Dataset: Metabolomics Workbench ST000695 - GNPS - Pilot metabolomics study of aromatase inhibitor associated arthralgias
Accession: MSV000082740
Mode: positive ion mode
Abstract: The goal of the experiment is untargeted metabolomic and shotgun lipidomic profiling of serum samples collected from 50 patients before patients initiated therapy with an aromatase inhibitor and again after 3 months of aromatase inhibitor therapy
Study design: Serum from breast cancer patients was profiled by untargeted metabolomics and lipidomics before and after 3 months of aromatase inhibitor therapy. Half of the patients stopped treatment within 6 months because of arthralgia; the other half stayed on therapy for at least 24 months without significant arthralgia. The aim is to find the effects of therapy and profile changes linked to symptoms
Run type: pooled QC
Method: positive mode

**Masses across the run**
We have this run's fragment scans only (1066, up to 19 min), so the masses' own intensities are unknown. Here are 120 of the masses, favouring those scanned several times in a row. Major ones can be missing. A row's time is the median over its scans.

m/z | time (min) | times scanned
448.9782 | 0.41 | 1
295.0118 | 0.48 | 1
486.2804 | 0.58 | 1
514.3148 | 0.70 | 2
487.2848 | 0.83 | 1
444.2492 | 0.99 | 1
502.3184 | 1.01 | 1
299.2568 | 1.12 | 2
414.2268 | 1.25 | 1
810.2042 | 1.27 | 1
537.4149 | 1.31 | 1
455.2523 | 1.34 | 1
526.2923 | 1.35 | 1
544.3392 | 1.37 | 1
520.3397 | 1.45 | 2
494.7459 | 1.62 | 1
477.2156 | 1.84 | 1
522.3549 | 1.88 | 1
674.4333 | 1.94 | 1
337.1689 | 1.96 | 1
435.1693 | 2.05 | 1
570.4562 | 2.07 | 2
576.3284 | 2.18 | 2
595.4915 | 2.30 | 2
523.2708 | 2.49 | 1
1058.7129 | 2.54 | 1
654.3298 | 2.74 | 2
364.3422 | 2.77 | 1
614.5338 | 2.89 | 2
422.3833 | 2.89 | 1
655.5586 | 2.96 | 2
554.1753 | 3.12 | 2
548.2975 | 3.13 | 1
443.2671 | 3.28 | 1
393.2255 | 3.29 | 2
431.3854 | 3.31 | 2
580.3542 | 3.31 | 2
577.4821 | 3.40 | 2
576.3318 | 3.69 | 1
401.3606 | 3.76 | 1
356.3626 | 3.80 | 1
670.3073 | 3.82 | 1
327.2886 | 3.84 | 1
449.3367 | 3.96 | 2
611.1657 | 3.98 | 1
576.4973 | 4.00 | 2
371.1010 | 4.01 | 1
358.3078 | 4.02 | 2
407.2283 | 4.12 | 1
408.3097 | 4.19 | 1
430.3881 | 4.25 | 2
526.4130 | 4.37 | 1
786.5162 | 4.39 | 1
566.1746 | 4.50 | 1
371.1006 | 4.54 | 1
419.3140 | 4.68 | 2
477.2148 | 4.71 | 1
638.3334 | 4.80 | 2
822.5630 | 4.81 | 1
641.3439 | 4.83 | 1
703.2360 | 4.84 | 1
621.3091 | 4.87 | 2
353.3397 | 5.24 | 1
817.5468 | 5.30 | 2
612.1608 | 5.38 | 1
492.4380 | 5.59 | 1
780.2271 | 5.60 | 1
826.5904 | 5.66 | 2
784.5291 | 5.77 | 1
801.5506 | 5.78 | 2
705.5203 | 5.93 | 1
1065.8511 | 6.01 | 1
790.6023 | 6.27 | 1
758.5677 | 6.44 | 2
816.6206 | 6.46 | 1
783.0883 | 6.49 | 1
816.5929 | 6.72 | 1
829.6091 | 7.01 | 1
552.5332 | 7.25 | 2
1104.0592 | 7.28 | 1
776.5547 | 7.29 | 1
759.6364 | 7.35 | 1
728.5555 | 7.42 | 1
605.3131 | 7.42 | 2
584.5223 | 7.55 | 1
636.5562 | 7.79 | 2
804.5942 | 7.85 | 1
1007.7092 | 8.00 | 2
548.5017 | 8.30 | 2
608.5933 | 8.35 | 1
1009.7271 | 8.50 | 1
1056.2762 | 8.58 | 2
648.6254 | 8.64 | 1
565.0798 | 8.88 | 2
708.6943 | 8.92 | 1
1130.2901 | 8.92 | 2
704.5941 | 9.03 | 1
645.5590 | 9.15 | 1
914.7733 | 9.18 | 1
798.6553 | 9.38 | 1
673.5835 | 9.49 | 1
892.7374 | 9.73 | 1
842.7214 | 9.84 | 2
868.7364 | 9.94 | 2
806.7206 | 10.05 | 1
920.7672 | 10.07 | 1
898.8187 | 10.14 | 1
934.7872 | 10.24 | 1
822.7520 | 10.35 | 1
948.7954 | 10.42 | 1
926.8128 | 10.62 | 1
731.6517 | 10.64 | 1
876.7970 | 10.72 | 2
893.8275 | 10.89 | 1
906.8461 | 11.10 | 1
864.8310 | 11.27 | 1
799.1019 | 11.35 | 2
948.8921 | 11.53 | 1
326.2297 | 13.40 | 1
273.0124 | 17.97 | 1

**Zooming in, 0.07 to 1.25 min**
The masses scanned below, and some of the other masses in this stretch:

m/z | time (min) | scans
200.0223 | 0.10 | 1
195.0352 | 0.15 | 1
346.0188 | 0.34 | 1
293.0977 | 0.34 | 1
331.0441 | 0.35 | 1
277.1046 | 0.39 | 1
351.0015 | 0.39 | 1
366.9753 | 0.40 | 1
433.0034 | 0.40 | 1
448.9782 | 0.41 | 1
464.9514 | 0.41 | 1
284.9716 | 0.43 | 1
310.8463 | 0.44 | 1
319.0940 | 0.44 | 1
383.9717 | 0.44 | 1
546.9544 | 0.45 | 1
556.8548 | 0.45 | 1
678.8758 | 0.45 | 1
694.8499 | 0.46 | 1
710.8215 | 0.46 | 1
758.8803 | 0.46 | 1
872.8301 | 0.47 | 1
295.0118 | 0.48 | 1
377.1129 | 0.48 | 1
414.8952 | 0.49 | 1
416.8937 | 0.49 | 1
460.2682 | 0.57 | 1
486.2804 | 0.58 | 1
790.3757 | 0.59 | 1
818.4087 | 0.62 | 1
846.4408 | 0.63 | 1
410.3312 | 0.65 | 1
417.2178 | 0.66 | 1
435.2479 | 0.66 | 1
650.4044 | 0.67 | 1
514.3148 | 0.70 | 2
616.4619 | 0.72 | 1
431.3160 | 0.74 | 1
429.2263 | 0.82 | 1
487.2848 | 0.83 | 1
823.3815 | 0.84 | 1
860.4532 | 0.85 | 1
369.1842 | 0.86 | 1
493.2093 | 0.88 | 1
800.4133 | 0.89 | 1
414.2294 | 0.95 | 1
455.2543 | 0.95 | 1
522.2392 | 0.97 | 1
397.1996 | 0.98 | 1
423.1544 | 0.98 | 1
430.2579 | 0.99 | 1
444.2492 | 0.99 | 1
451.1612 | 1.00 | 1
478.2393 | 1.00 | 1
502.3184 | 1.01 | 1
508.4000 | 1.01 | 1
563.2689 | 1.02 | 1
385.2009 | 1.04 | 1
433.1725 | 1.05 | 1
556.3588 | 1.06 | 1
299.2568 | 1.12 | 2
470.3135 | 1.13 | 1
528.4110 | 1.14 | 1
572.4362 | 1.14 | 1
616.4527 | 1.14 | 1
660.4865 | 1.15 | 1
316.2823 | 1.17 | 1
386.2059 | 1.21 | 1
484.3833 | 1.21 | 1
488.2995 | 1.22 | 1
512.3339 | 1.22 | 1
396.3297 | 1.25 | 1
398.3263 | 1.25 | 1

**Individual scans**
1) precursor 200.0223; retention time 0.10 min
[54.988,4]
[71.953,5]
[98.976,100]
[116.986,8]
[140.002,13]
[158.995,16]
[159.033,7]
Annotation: Reads as calcium adduct ion (CaC6H10NO4+). Confidence 0.80.

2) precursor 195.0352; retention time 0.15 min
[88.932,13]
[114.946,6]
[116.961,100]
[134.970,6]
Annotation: Reads as inorganic or metal-containing ion. Confidence 0.80.

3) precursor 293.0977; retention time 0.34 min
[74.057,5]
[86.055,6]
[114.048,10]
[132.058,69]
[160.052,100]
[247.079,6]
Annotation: Composition C10H17N2O8+; not identified further.

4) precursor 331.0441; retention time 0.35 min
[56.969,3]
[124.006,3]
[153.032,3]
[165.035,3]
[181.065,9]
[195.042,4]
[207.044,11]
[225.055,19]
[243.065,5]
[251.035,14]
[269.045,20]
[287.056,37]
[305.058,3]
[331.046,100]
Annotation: Reads as calcium adduct ion (CaC10H15N2O8+). This scan alone may not settle the call. Confidence 0.75.

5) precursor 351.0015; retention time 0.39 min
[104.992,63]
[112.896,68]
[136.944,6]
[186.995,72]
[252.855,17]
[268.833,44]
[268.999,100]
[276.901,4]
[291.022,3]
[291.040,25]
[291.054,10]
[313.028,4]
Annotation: Reads as salt cluster ion (C8H12O8Na5+). Confidence 0.88.

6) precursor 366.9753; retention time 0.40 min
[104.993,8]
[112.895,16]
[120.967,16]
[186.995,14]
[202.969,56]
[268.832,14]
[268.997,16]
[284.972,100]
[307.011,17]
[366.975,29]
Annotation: Reads as inorganic or metal-containing ion. Confidence 0.80.

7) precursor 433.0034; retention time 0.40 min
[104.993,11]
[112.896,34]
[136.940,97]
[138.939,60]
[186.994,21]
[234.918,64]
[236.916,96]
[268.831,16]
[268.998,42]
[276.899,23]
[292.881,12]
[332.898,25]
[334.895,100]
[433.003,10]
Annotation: Reads as inorganic or metal-containing ion. Confidence 0.80.

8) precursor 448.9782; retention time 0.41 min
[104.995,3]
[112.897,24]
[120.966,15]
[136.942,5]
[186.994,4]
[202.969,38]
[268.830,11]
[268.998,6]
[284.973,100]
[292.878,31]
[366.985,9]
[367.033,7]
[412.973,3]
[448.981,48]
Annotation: Reads as inorganic or metal-containing ion. Confidence 0.80.

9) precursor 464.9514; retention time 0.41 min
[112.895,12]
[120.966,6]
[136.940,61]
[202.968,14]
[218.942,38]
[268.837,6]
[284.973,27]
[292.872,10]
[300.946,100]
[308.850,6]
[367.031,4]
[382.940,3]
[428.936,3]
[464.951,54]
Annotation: Reads as inorganic or metal-containing ion. Confidence 0.80.

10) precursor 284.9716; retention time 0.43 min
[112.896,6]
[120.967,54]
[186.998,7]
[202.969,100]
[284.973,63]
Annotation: Reads as inorganic or metal-containing ion. Confidence 0.80.

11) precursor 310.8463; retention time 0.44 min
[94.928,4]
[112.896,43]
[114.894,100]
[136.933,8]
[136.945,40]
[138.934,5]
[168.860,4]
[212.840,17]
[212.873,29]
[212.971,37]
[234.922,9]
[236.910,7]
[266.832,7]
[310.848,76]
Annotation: Reads as inorganic or metal-containing ion. Confidence 0.80.

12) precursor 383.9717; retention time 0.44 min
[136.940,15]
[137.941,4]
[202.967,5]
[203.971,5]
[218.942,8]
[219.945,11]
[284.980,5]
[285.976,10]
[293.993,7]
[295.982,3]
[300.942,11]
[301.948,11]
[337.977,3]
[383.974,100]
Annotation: Reads as inorganic or metal-containing ion. Confidence 0.80.

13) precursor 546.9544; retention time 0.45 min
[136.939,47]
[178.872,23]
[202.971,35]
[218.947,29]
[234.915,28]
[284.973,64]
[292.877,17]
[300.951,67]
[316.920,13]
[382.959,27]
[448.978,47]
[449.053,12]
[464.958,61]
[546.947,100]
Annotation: Reads as inorganic or metal-containing ion. Confidence 0.80.

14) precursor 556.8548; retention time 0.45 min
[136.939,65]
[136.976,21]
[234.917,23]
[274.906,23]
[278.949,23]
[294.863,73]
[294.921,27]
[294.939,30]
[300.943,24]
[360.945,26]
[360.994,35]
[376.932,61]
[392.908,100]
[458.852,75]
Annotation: Reads as inorganic or metal-containing ion. This scan alone may not settle the call. Confidence 0.75.

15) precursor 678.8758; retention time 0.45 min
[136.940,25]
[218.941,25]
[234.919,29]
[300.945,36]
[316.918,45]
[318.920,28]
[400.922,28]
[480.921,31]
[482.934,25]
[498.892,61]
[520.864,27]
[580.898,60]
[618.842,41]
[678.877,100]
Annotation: Reads as inorganic or metal-containing ion. This scan alone may not settle the call. Confidence 0.76.

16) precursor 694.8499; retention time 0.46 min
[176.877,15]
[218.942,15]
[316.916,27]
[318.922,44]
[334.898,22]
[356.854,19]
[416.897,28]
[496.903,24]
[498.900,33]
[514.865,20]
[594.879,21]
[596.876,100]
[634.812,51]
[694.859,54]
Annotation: Reads as inorganic or metal-containing ion. Confidence 0.80.

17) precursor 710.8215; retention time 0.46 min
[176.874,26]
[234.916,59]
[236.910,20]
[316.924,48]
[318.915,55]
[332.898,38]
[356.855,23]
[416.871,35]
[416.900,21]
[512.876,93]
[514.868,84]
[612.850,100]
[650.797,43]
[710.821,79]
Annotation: Reads as salt cluster ion (C9H13O20PNa7K2+). Confidence 0.53.

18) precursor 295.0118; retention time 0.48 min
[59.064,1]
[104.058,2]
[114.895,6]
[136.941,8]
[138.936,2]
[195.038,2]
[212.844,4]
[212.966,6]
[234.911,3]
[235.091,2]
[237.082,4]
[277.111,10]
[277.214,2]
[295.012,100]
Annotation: Reads as inorganic or metal-containing ion. Confidence 0.80.

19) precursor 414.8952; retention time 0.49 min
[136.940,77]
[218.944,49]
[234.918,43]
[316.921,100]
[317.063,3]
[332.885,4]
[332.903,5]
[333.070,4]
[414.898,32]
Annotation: Reads as inorganic or metal-containing ion. Confidence 0.80.

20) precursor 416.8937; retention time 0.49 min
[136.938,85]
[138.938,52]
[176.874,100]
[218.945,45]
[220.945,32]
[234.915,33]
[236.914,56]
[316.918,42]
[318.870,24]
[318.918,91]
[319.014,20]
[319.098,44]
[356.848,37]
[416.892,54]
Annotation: Reads as inorganic or metal-containing ion. Confidence 0.80.

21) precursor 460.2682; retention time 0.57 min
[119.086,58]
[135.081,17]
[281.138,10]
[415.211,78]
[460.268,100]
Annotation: Best ion formula, uncertain: C26H38NO6+. Confidence 0.59.
Peak formulas, by exact mass:
- m/z 119.086 C9H11+
- m/z 135.081 C9H11O+
- m/z 281.138 C15H21O5+
- m/z 415.211 C24H31O6+ (loss of C2H7N)
- m/z 460.268 C26H38NO6+ (precursor)

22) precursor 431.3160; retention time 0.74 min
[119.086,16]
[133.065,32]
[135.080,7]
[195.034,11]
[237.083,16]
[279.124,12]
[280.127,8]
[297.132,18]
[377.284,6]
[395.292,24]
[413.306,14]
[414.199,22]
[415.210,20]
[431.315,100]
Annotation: Likely CC(CCCC(C)C1CCC2C3C(O)CC4=CC(=O)CCC4(C)C3CCC12C)C(=O)O (C27H42O4, [M+H]+).

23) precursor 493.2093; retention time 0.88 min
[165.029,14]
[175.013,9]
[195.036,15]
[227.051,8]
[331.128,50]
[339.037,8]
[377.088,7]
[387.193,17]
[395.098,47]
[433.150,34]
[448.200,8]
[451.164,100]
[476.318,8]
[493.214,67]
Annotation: Mass differences fit C3H6 to 451.164. No confident formula. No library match.

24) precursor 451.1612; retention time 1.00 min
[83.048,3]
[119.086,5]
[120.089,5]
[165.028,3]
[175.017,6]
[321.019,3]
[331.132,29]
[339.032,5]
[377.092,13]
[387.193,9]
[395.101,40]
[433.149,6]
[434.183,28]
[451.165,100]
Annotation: Mass differences fit C4H8 to 395.101. By mass alone: 119.086 C9H11+. No confident formula. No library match.

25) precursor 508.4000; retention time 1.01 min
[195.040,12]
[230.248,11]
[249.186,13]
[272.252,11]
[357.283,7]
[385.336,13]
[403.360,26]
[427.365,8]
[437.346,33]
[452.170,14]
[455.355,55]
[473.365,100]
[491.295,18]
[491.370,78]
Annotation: Best ion formula, uncertain: C30H54NO5+. Confidence 0.60.
Peak formulas, by exact mass:
- m/z 230.248 C14H32NO+
- m/z 249.186 C16H25O2+
- m/z 272.252 C20H32+•
- m/z 385.336 C26H43NO+•
- m/z 403.360 C27H47O2+
- m/z 455.355 C30H47O3+ (loss of 2 H2O + NH3)
- m/z 473.365 C30H49O4+ (loss of H2O + NH3)

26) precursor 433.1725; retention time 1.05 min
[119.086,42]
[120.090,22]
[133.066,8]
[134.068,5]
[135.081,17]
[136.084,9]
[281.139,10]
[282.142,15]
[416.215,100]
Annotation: By mass alone: 135.081 C9H11O+, 119.086 C9H11+. No confident formula. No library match.

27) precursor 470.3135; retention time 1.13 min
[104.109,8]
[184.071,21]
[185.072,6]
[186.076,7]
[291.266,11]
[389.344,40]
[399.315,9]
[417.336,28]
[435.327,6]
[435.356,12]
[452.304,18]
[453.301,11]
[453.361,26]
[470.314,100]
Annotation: Mass differences fit H2O to 452.304. No confident formula. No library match.

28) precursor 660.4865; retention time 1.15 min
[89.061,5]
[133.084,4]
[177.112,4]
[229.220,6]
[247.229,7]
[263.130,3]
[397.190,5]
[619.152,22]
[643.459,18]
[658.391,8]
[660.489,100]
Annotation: Best ion formula, uncertain: C32H70NO12+. This spectrum alone may not be enough to confirm it.

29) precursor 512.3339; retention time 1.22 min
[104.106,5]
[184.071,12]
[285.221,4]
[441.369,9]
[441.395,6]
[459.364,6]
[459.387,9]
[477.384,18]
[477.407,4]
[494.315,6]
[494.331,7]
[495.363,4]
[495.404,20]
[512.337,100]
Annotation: Best ion formula, uncertain: C24H51NO8P+.

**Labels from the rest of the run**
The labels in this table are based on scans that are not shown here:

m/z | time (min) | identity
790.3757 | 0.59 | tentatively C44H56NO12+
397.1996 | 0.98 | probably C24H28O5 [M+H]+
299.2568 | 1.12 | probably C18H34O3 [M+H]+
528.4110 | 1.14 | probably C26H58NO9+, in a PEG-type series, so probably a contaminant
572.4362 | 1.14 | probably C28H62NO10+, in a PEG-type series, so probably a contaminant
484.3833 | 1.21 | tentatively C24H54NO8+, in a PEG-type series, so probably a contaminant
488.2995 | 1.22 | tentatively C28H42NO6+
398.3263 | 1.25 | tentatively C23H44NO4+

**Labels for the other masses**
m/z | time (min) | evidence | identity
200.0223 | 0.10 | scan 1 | probably a calcium adduct ion
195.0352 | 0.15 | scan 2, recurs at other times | probably an inorganic or metal-containing ion (perhaps background, or a peak's tail)
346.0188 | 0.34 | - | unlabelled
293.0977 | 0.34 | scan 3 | probably C10H17N2O8+
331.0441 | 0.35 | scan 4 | probably a calcium adduct ion
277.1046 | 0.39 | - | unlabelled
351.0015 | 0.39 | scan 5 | probably a salt cluster ion
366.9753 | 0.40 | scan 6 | probably an inorganic or metal-containing ion
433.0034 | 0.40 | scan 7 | probably an inorganic or metal-containing ion
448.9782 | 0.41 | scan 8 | probably an inorganic or metal-containing ion
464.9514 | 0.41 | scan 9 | probably an inorganic or metal-containing ion
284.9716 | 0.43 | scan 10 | probably an inorganic or metal-containing ion
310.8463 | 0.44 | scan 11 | probably an inorganic or metal-containing ion
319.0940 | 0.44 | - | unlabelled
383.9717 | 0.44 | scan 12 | probably an inorganic or metal-containing ion
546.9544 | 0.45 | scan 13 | probably an inorganic or metal-containing ion
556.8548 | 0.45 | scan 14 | probably an inorganic or metal-containing ion
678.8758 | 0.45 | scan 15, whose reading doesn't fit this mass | unlabelled
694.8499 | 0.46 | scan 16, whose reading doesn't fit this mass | unlabelled
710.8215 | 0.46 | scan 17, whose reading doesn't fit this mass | unlabelled
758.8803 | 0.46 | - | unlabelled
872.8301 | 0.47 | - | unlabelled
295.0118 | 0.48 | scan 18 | probably an inorganic or metal-containing ion
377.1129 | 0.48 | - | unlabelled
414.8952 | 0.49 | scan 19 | probably an inorganic or metal-containing ion
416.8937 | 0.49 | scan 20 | probably an inorganic or metal-containing ion
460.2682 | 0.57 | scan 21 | tentatively C26H38NO6+
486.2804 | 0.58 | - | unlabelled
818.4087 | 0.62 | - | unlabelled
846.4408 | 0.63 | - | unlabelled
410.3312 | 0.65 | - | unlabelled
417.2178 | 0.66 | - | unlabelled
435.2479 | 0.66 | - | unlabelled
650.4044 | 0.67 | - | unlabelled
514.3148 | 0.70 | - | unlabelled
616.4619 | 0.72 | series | probably an ethoxylated polymer, one of a series 44.026 Da apart in neutral mass
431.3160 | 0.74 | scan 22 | likely CC(CCCC(C)C1CCC2C3C(O)CC4=CC(=O)CCC4(C)C3CCC12C)C(=O)O, C27H42O4 [M+H]+
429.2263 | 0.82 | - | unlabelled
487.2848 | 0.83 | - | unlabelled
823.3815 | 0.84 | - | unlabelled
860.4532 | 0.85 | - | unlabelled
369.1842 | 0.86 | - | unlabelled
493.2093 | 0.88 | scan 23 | unlabelled
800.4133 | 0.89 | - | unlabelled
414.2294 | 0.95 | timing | probably [M+NH4]+ of the molecule that gives 397.1996 (C24H28O5)
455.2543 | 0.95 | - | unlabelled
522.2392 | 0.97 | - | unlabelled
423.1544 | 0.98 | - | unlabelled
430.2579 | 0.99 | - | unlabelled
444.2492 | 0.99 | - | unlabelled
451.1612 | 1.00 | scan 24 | unlabelled
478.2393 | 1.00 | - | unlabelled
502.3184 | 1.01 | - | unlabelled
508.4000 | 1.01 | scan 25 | tentatively C30H54NO5+
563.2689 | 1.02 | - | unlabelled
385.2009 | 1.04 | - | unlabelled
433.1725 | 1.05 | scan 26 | unlabelled
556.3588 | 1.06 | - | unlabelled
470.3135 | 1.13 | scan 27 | unlabelled
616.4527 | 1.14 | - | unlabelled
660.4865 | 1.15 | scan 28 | tentatively C32H70NO12+, in a PEG-type series, so probably a contaminant
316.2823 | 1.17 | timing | probably [M+NH4]+ of the molecule that gives 299.2568 (C18H34O3)
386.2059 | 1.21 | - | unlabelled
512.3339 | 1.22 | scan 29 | tentatively C24H51NO8P+
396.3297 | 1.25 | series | probably an ethoxylated polymer, one of a series 44.026 Da apart in neutral mass

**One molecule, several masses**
- At 0.98 min, 2 masses probably come from one molecule, C24H28O5: 397.1996 [M+H]+ and 414.2294 [M+NH4]+.
- At 1.12 min, 2 masses probably come from one molecule, C18H34O3: 299.2568 [M+H]+ and 316.2823 [M+NH4]+.